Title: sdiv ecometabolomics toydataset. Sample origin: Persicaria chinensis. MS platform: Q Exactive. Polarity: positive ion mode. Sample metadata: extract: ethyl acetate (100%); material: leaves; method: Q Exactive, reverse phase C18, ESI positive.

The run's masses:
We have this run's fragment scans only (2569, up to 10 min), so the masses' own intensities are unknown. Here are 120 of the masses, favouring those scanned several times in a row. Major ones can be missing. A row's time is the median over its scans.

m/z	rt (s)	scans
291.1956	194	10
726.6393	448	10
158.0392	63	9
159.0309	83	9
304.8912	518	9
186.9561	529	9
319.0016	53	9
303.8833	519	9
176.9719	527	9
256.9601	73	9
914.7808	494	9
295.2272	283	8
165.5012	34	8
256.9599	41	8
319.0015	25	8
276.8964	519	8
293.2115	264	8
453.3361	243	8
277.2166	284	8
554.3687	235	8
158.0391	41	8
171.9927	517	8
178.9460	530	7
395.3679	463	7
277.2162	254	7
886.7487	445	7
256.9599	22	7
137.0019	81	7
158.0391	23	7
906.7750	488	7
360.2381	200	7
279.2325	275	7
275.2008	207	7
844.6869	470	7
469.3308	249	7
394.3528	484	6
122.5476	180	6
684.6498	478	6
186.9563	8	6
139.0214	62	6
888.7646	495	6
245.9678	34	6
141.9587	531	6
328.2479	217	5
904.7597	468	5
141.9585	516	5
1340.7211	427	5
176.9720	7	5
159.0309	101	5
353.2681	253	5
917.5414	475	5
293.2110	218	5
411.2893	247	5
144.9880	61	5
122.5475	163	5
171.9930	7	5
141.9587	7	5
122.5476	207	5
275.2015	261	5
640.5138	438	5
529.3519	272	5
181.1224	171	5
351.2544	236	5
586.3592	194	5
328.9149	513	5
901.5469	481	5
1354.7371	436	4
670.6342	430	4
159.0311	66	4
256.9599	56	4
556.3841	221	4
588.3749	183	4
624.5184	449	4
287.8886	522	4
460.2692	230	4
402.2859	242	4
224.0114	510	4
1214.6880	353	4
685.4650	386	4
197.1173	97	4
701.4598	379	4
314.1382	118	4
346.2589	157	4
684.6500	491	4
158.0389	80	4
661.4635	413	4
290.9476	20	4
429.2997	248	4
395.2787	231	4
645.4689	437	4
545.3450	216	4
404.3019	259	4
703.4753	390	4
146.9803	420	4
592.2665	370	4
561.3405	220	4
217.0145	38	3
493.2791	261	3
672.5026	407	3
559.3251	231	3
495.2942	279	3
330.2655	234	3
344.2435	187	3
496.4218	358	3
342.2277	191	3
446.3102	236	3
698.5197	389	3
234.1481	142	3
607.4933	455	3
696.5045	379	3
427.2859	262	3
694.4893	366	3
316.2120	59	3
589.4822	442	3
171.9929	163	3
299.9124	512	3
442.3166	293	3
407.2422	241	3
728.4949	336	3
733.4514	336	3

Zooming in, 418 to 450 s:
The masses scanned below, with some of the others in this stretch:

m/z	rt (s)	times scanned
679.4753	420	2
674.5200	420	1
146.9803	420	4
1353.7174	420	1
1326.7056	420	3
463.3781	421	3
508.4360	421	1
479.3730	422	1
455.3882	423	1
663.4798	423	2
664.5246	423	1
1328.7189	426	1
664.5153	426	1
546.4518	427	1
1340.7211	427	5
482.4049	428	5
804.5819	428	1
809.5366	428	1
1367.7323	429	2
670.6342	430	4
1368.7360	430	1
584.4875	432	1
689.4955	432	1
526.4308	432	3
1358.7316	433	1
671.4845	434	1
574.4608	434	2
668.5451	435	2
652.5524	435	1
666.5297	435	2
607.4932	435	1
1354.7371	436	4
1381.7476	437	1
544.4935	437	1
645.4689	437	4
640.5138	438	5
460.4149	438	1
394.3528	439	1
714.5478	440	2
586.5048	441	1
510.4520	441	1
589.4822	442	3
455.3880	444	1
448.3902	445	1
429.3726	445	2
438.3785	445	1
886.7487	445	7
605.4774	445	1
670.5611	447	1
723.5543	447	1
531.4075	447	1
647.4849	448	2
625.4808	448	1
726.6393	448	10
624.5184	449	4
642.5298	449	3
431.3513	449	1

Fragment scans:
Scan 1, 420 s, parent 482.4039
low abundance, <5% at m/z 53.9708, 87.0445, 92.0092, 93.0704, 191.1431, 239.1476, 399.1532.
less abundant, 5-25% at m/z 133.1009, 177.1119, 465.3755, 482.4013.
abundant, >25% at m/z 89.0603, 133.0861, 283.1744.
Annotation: C25H56NO7+; most likely C25H52O7 as [M+NH4]+. No structure assigned. Likely class: Organooxygen compounds.
Peaks:
  93.0704 = C7H9+
  133.1009 = C10H13+
  191.1431 = C13H19O+
  283.1744 = C12H27O7+
  482.4013 = precursor
Chance of each structure for C25H52O7 [M+NH4]+:
  28% CCCCCCCCCCCCCOCCOCCOCCOCCOCCOCCO
  6% CCCCCCCCCCCC(C)OCCOCCOCCOCCOCCOCCO (in silico)
  66% none of these

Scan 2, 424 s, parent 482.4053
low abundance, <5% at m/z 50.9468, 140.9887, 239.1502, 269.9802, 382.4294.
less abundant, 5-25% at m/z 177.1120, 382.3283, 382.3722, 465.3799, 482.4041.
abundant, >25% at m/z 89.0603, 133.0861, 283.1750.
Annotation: C25H56NO7+; most likely C25H52O7 as [M+NH4]+. No structure assigned.
Peaks:
  283.1750 = C12H27O7+
  465.3799 = C25H53O7+ loss of NH3
  482.4041 = precursor
Chance of each structure for C25H52O7 [M+NH4]+:
  28% CCCCCCCCCCCCCOCCOCCOCCOCCOCCOCCO
  6% CCCCCCCCCCCC(C)OCCOCCOCCOCCOCCOCCO (in silico)
  66% none of these

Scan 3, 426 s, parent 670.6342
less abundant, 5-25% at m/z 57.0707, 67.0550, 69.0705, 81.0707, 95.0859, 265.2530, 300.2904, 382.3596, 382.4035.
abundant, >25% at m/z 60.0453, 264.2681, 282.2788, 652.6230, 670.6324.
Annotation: C41H84NO5+; most likely C41H83NO5 as [M+H]+. No structure assigned.
Peaks:
  57.0707 = C4H9+
  60.0453 = C2H6NO+
  67.0550 = C5H7+
  69.0705 = C5H9+
  81.0707 = C6H9+
  95.0859 = C7H11+
  264.2681 = C18H34N+
  265.2530 = C18H33O+
  282.2788 = C18H36NO+
  300.2904 = C18H38NO2+
  382.4035 = C25H52NO+
  652.6230 = C41H82NO4+ loss of H2O
  670.6324 = precursor

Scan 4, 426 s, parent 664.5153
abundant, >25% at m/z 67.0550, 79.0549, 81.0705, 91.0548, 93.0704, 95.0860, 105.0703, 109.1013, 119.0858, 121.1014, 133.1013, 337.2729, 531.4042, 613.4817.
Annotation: Ion formula probably C39H70NO7+.
Peaks:
  67.0550 = C5H7+
  79.0549 = C6H7+
  81.0705 = C6H9+
  91.0548 = C7H7+
  93.0704 = C7H9+
  95.0860 = C7H11+
  105.0703 = C8H9+
  109.1013 = C8H13+
  119.0858 = C9H11+
  121.1014 = C9H13+
  133.1013 = C10H13+
  337.2729 = C21H37O3+
  531.4042 = C33H55O5+

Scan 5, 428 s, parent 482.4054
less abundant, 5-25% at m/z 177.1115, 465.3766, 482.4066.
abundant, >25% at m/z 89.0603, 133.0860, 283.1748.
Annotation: C25H56NO7+; most likely C25H52O7 as [M+NH4]+. No structure assigned.
Peaks:
  283.1748 = C12H27O7+
  465.3766 = C25H53O7+ loss of NH3
  482.4066 = precursor
Chance of each structure for C25H52O7 [M+NH4]+:
  28% CCCCCCCCCCCCCOCCOCCOCCOCCOCCOCCO
  6% CCCCCCCCCCCC(C)OCCOCCOCCOCCOCCOCCO (in silico)
  66% none of these

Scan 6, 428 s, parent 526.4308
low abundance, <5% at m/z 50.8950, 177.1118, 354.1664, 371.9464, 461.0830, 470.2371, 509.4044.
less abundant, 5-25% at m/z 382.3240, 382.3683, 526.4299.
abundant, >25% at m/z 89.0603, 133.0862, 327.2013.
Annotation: C27H60NO8+; most likely C27H56O8 as [M+NH4]+. No structure assigned.
Peaks:
  327.2013 = C14H31O8+
  382.3683 = C24H48NO2+
  509.4044 = C27H57O8+ loss of NH3
  526.4299 = precursor
Chance of each structure for C27H56O8 [M+NH4]+:
  19% CCCCCCCCCCCCCOCCOCCOCCOCCOCCOCCOCCO
  10% CCCCCCCCCCCC(C)OCCOCCOCCOCCOCCOCCOCCO (in silico)
  71% none of these

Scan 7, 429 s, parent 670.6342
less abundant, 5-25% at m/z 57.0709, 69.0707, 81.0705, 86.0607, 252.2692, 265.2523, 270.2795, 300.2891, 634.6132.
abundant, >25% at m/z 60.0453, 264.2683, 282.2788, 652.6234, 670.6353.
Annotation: C41H84NO5+; most likely C41H83NO5 as [M+H]+. No structure assigned.
Peaks:
  57.0709 = C4H9+
  60.0453 = C2H6NO+
  69.0707 = C5H9+
  81.0705 = C6H9+
  86.0607 = C4H8NO+
  252.2692 = C17H34N+
  264.2683 = C18H34N+
  265.2523 = C18H33O+
  270.2795 = C17H36NO+
  282.2788 = C18H36NO+
  300.2891 = C18H38NO2+
  634.6132 = C41H80NO3+ loss of 2 H2O
  652.6234 = C41H82NO4+ loss of H2O
  670.6353 = precursor

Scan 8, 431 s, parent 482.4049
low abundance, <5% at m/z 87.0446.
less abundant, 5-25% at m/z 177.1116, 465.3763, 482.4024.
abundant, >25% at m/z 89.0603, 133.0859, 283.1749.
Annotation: C25H56NO7+; most likely C25H52O7 as [M+NH4]+. No structure assigned.
Peaks:
  283.1749 = C12H27O7+
  482.4024 = precursor
Chance of each structure for C25H52O7 [M+NH4]+:
  28% CCCCCCCCCCCCCOCCOCCOCCOCCOCCOCCO
  6% CCCCCCCCCCCC(C)OCCOCCOCCOCCOCCOCCO (in silico)
  66% none of these

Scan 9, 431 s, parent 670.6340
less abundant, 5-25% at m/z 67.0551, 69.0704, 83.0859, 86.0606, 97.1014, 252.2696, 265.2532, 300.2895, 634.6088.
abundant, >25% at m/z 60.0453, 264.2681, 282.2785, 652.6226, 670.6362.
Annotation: C41H84NO5+; most likely C41H83NO5 as [M+H]+. No structure assigned.
Peaks:
  60.0453 = C2H6NO+
  67.0551 = C5H7+
  69.0704 = C5H9+
  83.0859 = C6H11+
  86.0606 = C4H8NO+
  97.1014 = C7H13+
  252.2696 = C17H34N+
  264.2681 = C18H34N+
  265.2532 = C18H33O+
  282.2785 = C18H36NO+
  300.2895 = C18H38NO2+
  652.6226 = C41H82NO4+ loss of H2O
  670.6362 = precursor

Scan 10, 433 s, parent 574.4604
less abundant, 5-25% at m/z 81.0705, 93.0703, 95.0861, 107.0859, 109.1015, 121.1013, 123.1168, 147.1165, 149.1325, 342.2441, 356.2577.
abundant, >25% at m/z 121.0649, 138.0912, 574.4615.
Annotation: Ion formula probably C39H60NO2+.
Peaks:
  81.0705 = C6H9+
  93.0703 = C7H9+
  95.0861 = C7H11+
  107.0859 = C8H11+
  109.1015 = C8H13+
  121.0649 = C8H9O+
  121.1013 = C9H13+
  123.1168 = C9H15+
  138.0912 = C8H12NO+
  147.1165 = C11H15+
  149.1325 = C11H17+
  342.2441 = C22H32NO2+
  356.2577 = C23H34NO2+
  574.4615 = precursor

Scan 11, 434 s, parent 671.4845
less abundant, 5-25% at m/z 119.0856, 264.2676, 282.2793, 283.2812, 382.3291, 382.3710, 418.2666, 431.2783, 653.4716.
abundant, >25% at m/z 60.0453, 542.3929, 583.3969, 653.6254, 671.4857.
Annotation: Ion formula probably C39H68NaO7+. This ion alone may not settle the call.

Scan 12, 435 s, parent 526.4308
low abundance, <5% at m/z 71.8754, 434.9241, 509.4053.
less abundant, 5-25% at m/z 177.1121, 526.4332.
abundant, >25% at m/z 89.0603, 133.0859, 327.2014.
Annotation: C27H60NO8+; most likely C27H56O8 as [M+NH4]+. No structure assigned. Likely class: Organooxygen compounds.
Peaks:
  327.2014 = C14H31O8+
  526.4332 = precursor
Chance of each structure for C27H56O8 [M+NH4]+:
  19% CCCCCCCCCCCCCOCCOCCOCCOCCOCCOCCOCCO
  10% CCCCCCCCCCCC(C)OCCOCCOCCOCCOCCOCCOCCO (in silico)
  71% none of these

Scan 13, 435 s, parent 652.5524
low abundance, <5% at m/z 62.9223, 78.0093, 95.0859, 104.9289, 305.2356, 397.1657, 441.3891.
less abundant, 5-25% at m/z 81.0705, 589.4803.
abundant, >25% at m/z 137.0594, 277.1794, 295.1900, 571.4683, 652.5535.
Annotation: Ranked ion formulas (unconfirmed): C39H74NO6+ 0.57. Under C39H74NO6+: assigned ions: 589.4803 C37H65O5+, 295.1900 C17H27O4+, 277.1794 C17H25O3+, 137.0594 C8H9O2+, 95.0859 C7H11+, 81.0705 C6H9+. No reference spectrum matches.

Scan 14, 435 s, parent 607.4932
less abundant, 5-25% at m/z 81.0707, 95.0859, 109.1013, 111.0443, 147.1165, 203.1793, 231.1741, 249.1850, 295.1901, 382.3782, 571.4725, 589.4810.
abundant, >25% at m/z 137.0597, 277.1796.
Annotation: C37H67O6+; most likely C37H66O6 as [M+H]+. No structure assigned.
Peaks:
  81.0707 = C6H9+
  95.0859 = C7H11+
  109.1013 = C8H13+
  111.0443 = C6H7O2+
  137.0597 = C8H9O2+
  147.1165 = C11H15+
  203.1793 = C15H23+
  231.1741 = C16H23O+
  249.1850 = C16H25O2+
  277.1796 = C17H25O3+
  295.1901 = C17H27O4+
  571.4725 = C37H63O4+ loss of 2 H2O
  589.4810 = C37H65O5+ loss of H2O

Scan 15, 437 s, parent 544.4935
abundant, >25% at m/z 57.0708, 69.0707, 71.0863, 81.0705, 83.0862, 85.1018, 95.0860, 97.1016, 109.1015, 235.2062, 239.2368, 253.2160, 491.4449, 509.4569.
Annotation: C32H66NO5+; most likely C32H62O5 as [M+NH4]+. No structure assigned.
Peaks:
  57.0708 = C4H9+
  69.0707 = C5H9+
  71.0863 = C5H11+
  81.0705 = C6H9+
  83.0862 = C6H11+
  85.1018 = C6H13+
  95.0860 = C7H11+
  97.1016 = C7H13+
  109.1015 = C8H13+
  235.2062 = C16H27O+
  239.2368 = C16H31O+
  253.2160 = C16H29O2+
  491.4449 = C32H59O3+ loss of 2 H2O + NH3
  509.4569 = C32H61O4+ loss of H2O + NH3

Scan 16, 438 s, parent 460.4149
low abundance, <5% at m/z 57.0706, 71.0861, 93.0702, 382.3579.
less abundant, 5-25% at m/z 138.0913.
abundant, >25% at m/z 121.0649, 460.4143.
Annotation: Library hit: N-Docosanoyltyramine; C30H53NO2; [M+H]+; CCCCCCCCCCCCCCCCCCCCCC(=O)NCCc1ccc(O)cc1. The spectrum does not place double bonds or branches.
Peaks:
  57.0706 = C4H9+
  71.0861 = C5H11+
  93.0702 = C7H9+
  121.0649 = C8H9O+
  138.0913 = C8H12NO+
  460.4143 = precursor

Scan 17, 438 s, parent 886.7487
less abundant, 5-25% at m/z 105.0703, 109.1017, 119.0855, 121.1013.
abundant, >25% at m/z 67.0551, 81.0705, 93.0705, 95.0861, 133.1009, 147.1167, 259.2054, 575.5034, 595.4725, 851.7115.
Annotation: Ion formula probably C55H100NO7+.
Peaks:
  67.0551 = C5H7+
  81.0705 = C6H9+
  93.0705 = C7H9+
  95.0861 = C7H11+
  105.0703 = C8H9+
  109.1017 = C8H13+
  119.0855 = C9H11+
  121.1013 = C9H13+
  133.1009 = C10H13+
  147.1167 = C11H15+
  259.2054 = C18H27O+
  575.5034 = C37H67O4+
  851.7115 = C55H95O6+ loss of H2O + NH3

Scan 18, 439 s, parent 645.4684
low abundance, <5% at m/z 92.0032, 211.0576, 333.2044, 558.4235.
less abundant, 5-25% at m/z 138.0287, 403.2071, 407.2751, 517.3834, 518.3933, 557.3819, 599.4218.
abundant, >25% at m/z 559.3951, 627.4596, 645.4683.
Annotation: C37H66NaO7+; most likely C37H66O7 as [M+Na]+. No structure assigned. Likely class: Fatty Acyls.
Peaks:
  211.0576 = C8H12NaO5+
  333.2044 = C18H30NaO4+
  407.2751 = C22H40NaO5+
  557.3819 = C32H54NaO6+ loss of C5H12O
  559.3951 = C32H56NaO6+ loss of C5H10O
  627.4596 = C37H64NaO6+ loss of H2O
  645.4683 = precursor
Chance of each structure for C37H66O7 [M+Na]+:
  17% Bullatacin, CCCCCCCCCCC(O)C1CCC(C2CCC(C(O)CCCCCCCCCCC(O)CC3=CC(C)OC3=O)O2)O1
  10% Squamocin, CCCCCCC(O)CCCC(O)C1CCC(C2CCC(C(O)CCCCCCCCCCCCC3=CC(C)OC3=O)O2)O1
  10% Bullatacinone, CCCCCCCCCCC(O)C1CCC(C2CCC(C(O)CCCCCCCCCCC3CC(CC(C)=O)C(=O)O3)O2)O1
  9% Squamostatin-D, CCCCCCCCCCC(O)C1CCC(C(O)CCC(O)C2CCC(CCCCCCCCCC3=CC(C)OC3=O)O2)O1
  4% gigantetronenin, CCCCCCCCCCCCC=CCCC(O)C(O)CCC(O)C1CCC(CCCCCC(O)CC2=CC(C)OC2=O)O1
  50% none of these

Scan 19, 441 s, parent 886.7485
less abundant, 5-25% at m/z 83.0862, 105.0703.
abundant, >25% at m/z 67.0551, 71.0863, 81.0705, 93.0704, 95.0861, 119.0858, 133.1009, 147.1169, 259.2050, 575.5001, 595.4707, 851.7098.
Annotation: Ion formula probably C55H100NO7+.
Peaks:
  67.0551 = C5H7+
  71.0863 = C5H11+
  81.0705 = C6H9+
  83.0862 = C6H11+
  93.0704 = C7H9+
  95.0861 = C7H11+
  105.0703 = C8H9+
  119.0858 = C9H11+
  133.1009 = C10H13+
  147.1169 = C11H15+
  259.2050 = C18H27O+
  851.7098 = C55H95O6+ loss of H2O + NH3

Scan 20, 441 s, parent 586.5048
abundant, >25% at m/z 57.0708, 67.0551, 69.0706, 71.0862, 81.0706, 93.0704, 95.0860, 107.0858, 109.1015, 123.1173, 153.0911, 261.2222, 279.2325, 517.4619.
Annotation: Ranked ion formulas (unconfirmed): C34H68NO6+ 0.84. The first would be C34H64O6 as [M+NH4]+. Under C34H68NO6+: fragment formulas: 279.2325 C18H31O2+, 261.2222 C18H29O+, 153.0911 C9H13O2+, 123.1173 C9H15+, 109.1015 C8H13+, 107.0858 C8H11+, 95.0860 C7H11+, 93.0704 C7H9+, 81.0706 C6H9+, 71.0862 C5H11+, 69.0706 C5H9+, 67.0551 C5H7+, 57.0708 C4H9+. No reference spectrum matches.

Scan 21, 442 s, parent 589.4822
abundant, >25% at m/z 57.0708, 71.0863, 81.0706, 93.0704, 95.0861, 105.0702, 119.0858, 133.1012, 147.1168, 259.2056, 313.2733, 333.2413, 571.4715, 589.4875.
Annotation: C37H65O5+; most likely C37H64O5 as [M+H]+. No structure assigned.
Peaks:
  57.0708 = C4H9+
  71.0863 = C5H11+
  81.0706 = C6H9+
  93.0704 = C7H9+
  95.0861 = C7H11+
  105.0702 = C8H9+
  119.0858 = C9H11+
  133.1012 = C10H13+
  147.1168 = C11H15+
  259.2056 = C18H27O+
  313.2733 = C19H37O3+
  333.2413 = C21H33O3+
  571.4715 = C37H63O4+ loss of H2O
  589.4875 = precursor

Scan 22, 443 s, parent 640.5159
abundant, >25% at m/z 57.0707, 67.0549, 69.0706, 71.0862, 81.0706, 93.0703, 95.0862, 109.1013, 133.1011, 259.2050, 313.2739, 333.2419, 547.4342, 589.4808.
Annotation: Comes out with scan 18, and together they fit one molecule, C37H66O7, as [M+Na]+ there and [M+NH4]+ here. That would make the ion C37H70NO7+.
Peaks:
  57.0707 = C4H9+
  67.0549 = C5H7+
  69.0706 = C5H9+
  71.0862 = C5H11+
  81.0706 = C6H9+
  93.0703 = C7H9+
  95.0862 = C7H11+
  109.1013 = C8H13+
  133.1011 = C10H13+
  259.2050 = C18H27O+
  313.2739 = C19H37O3+
  333.2419 = C21H33O3+
  547.4342 = C34H59O5+

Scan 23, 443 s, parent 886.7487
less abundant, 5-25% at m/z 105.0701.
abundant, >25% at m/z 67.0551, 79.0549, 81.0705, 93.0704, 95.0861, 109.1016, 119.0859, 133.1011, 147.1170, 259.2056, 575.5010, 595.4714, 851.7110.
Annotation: Ion formula probably C55H100NO7+.
Peaks:
  67.0551 = C5H7+
  79.0549 = C6H7+
  81.0705 = C6H9+
  93.0704 = C7H9+
  95.0861 = C7H11+
  105.0701 = C8H9+
  109.1016 = C8H13+
  119.0859 = C9H11+
  133.1011 = C10H13+
  147.1170 = C11H15+
  259.2056 = C18H27O+
  575.5010 = C37H67O4+
  851.7110 = C55H95O6+ loss of H2O + NH3

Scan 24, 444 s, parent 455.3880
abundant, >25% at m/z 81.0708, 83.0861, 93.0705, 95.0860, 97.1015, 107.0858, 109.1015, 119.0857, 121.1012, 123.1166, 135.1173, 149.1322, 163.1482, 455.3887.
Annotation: Ion formula C31H51O2+; adduct and structure open.
Peaks:
  81.0708 = C6H9+
  83.0861 = C6H11+
  93.0705 = C7H9+
  95.0860 = C7H11+
  97.1015 = C7H13+
  107.0858 = C8H11+
  109.1015 = C8H13+
  119.0857 = C9H11+
  121.1012 = C9H13+
  123.1166 = C9H15+
  135.1173 = C10H15+
  149.1322 = C11H17+
  163.1482 = C12H19+
  455.3887 = precursor

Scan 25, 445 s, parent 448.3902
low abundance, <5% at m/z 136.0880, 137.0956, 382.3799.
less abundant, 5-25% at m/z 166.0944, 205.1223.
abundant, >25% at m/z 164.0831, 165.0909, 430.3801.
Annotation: Formula only (level 4): C27H49N3O2, [M+H]+.
Peaks:
  136.0880 = C7H10N3+
  164.0831 = C8H10N3O+
  165.0909 = C10H13O2+
  205.1223 = C13H17O2+
  430.3801 = C27H48N3O+ loss of H2O

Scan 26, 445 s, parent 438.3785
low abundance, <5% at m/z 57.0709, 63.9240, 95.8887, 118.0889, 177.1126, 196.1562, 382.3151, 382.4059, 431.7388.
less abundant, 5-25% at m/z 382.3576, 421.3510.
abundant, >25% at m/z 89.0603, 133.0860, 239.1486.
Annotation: C23H52NO6+; most likely C23H48O6 as [M+NH4]+. No structure assigned.
Peaks:
  239.1486 = C10H23O6+
  421.3510 = C23H49O6+ loss of NH3
Chance of each structure for C23H48O6 [M+NH4]+:
  13% 2-[2-[2-[2-(2-tridecoxyethoxy)ethoxy]ethoxy]ethoxy]ethanol, CCCCCCCCCCCCCOCCOCCOCCOCCOCCO
  8% CCCCCCCCCCCC(C)OCCOCCOCCOCCOCCO (in silico)
  3% CCCCCCCC(CCCCC)OCCOCCOCCOCCOCCO
  76% none of these

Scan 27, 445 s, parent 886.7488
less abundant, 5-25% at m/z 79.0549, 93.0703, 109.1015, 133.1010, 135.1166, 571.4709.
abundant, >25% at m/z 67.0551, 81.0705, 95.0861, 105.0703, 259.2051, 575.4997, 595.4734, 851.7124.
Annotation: Ion formula probably C55H100NO7+.
Peaks:
  67.0551 = C5H7+
  79.0549 = C6H7+
  81.0705 = C6H9+
  93.0703 = C7H9+
  95.0861 = C7H11+
  105.0703 = C8H9+
  109.1015 = C8H13+
  133.1010 = C10H13+
  135.1166 = C10H15+
  259.2051 = C18H27O+
  571.4709 = C37H63O4+
  851.7124 = C55H95O6+ loss of H2O + NH3

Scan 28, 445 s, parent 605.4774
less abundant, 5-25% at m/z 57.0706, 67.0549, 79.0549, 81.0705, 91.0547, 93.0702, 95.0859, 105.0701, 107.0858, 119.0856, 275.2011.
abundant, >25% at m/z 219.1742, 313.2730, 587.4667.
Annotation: Ion formula probably C37H65O6+.
Peaks:
  57.0706 = C4H9+
  67.0549 = C5H7+
  79.0549 = C6H7+
  81.0705 = C6H9+
  91.0547 = C7H7+
  93.0702 = C7H9+
  95.0859 = C7H11+
  105.0701 = C8H9+
  107.0858 = C8H11+
  119.0856 = C9H11+
  219.1742 = C15H23O+
  275.2011 = C18H27O2+
  313.2730 = C19H37O3+
  587.4667 = C37H63O5+ loss of H2O

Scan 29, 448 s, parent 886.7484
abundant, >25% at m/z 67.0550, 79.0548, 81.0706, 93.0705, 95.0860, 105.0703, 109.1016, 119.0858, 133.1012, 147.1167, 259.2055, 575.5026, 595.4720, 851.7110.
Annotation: Ion formula probably C55H100NO7+.
Peaks:
  67.0550 = C5H7+
  79.0548 = C6H7+
  81.0706 = C6H9+
  93.0705 = C7H9+
  95.0860 = C7H11+
  105.0703 = C8H9+
  109.1016 = C8H13+
  119.0858 = C9H11+
  133.1012 = C10H13+
  147.1167 = C11H15+
  259.2055 = C18H27O+
  575.5026 = C37H67O4+
  851.7110 = C55H95O6+ loss of H2O + NH3

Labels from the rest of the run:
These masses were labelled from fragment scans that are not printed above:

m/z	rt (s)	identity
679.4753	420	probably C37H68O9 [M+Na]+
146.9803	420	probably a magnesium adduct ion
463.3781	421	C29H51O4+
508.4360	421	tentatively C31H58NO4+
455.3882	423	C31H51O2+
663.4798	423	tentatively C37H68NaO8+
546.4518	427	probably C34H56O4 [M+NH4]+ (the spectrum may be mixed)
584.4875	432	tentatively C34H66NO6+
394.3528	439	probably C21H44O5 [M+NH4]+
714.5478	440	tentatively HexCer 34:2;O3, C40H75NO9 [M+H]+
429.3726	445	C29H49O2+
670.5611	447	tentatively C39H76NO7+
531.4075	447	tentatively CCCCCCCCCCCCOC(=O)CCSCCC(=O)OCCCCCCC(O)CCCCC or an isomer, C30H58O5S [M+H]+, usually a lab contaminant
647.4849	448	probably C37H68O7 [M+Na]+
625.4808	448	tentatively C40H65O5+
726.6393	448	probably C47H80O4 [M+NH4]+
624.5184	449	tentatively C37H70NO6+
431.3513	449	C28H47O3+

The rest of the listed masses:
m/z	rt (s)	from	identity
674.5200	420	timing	probably [M+NH4]+ of the molecule that gives 679.4753 (C37H68O9)
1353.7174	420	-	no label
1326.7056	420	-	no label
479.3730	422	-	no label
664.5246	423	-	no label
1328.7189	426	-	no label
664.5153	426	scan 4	tentatively C39H70NO7+
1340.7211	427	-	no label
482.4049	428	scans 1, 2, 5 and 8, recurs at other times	probably C25H52O7 [M+NH4]+ (perhaps background, or a peak's tail)
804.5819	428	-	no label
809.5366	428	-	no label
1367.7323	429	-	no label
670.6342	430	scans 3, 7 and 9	probably C41H83NO5 [M+H]+
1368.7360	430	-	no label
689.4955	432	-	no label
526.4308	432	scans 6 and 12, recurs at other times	probably C27H56O8 [M+NH4]+ (perhaps background, or a peak's tail)
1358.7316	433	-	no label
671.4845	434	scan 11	tentatively C39H68NaO7+
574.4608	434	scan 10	tentatively C39H60NO2+
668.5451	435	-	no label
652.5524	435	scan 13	no label
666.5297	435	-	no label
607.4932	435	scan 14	probably C37H66O6 [M+H]+
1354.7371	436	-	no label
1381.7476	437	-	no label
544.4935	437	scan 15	probably C32H62O5 [M+NH4]+
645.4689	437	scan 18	probably C37H66O7 [M+Na]+
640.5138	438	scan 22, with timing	probably [M+NH4]+ of the molecule that gives 645.4689 (C37H66O7)
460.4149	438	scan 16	putatively N-Docosanoyltyramine or an isomer, C30H53NO2 [M+H]+
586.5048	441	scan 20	no label
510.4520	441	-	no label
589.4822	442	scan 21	probably C37H64O5 [M+H]+
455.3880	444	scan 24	C31H51O2+
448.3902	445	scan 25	probably C27H49N3O2 [M+H]+
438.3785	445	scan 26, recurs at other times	probably C23H48O6 [M+NH4]+ (perhaps background, or a peak's tail)
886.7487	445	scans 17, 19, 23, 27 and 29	tentatively C55H100NO7+
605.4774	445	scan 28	tentatively C37H65O6+
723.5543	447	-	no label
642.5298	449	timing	probably [M+NH4]+ of the molecule that gives 647.4849 (C37H68O7)

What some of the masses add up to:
- At 420 s, 2 masses probably come from one molecule, C37H68O9: 679.4753 [M+Na]+ and 674.5200 [M+NH4]+.
- At 437 s, 2 masses probably come from one molecule, C37H66O7: 645.4689 [M+Na]+ and 640.5138 [M+NH4]+.
- At 448 s, 2 masses probably come from one molecule, C37H68O7: 647.4849 [M+Na]+ and 642.5298 [M+NH4]+.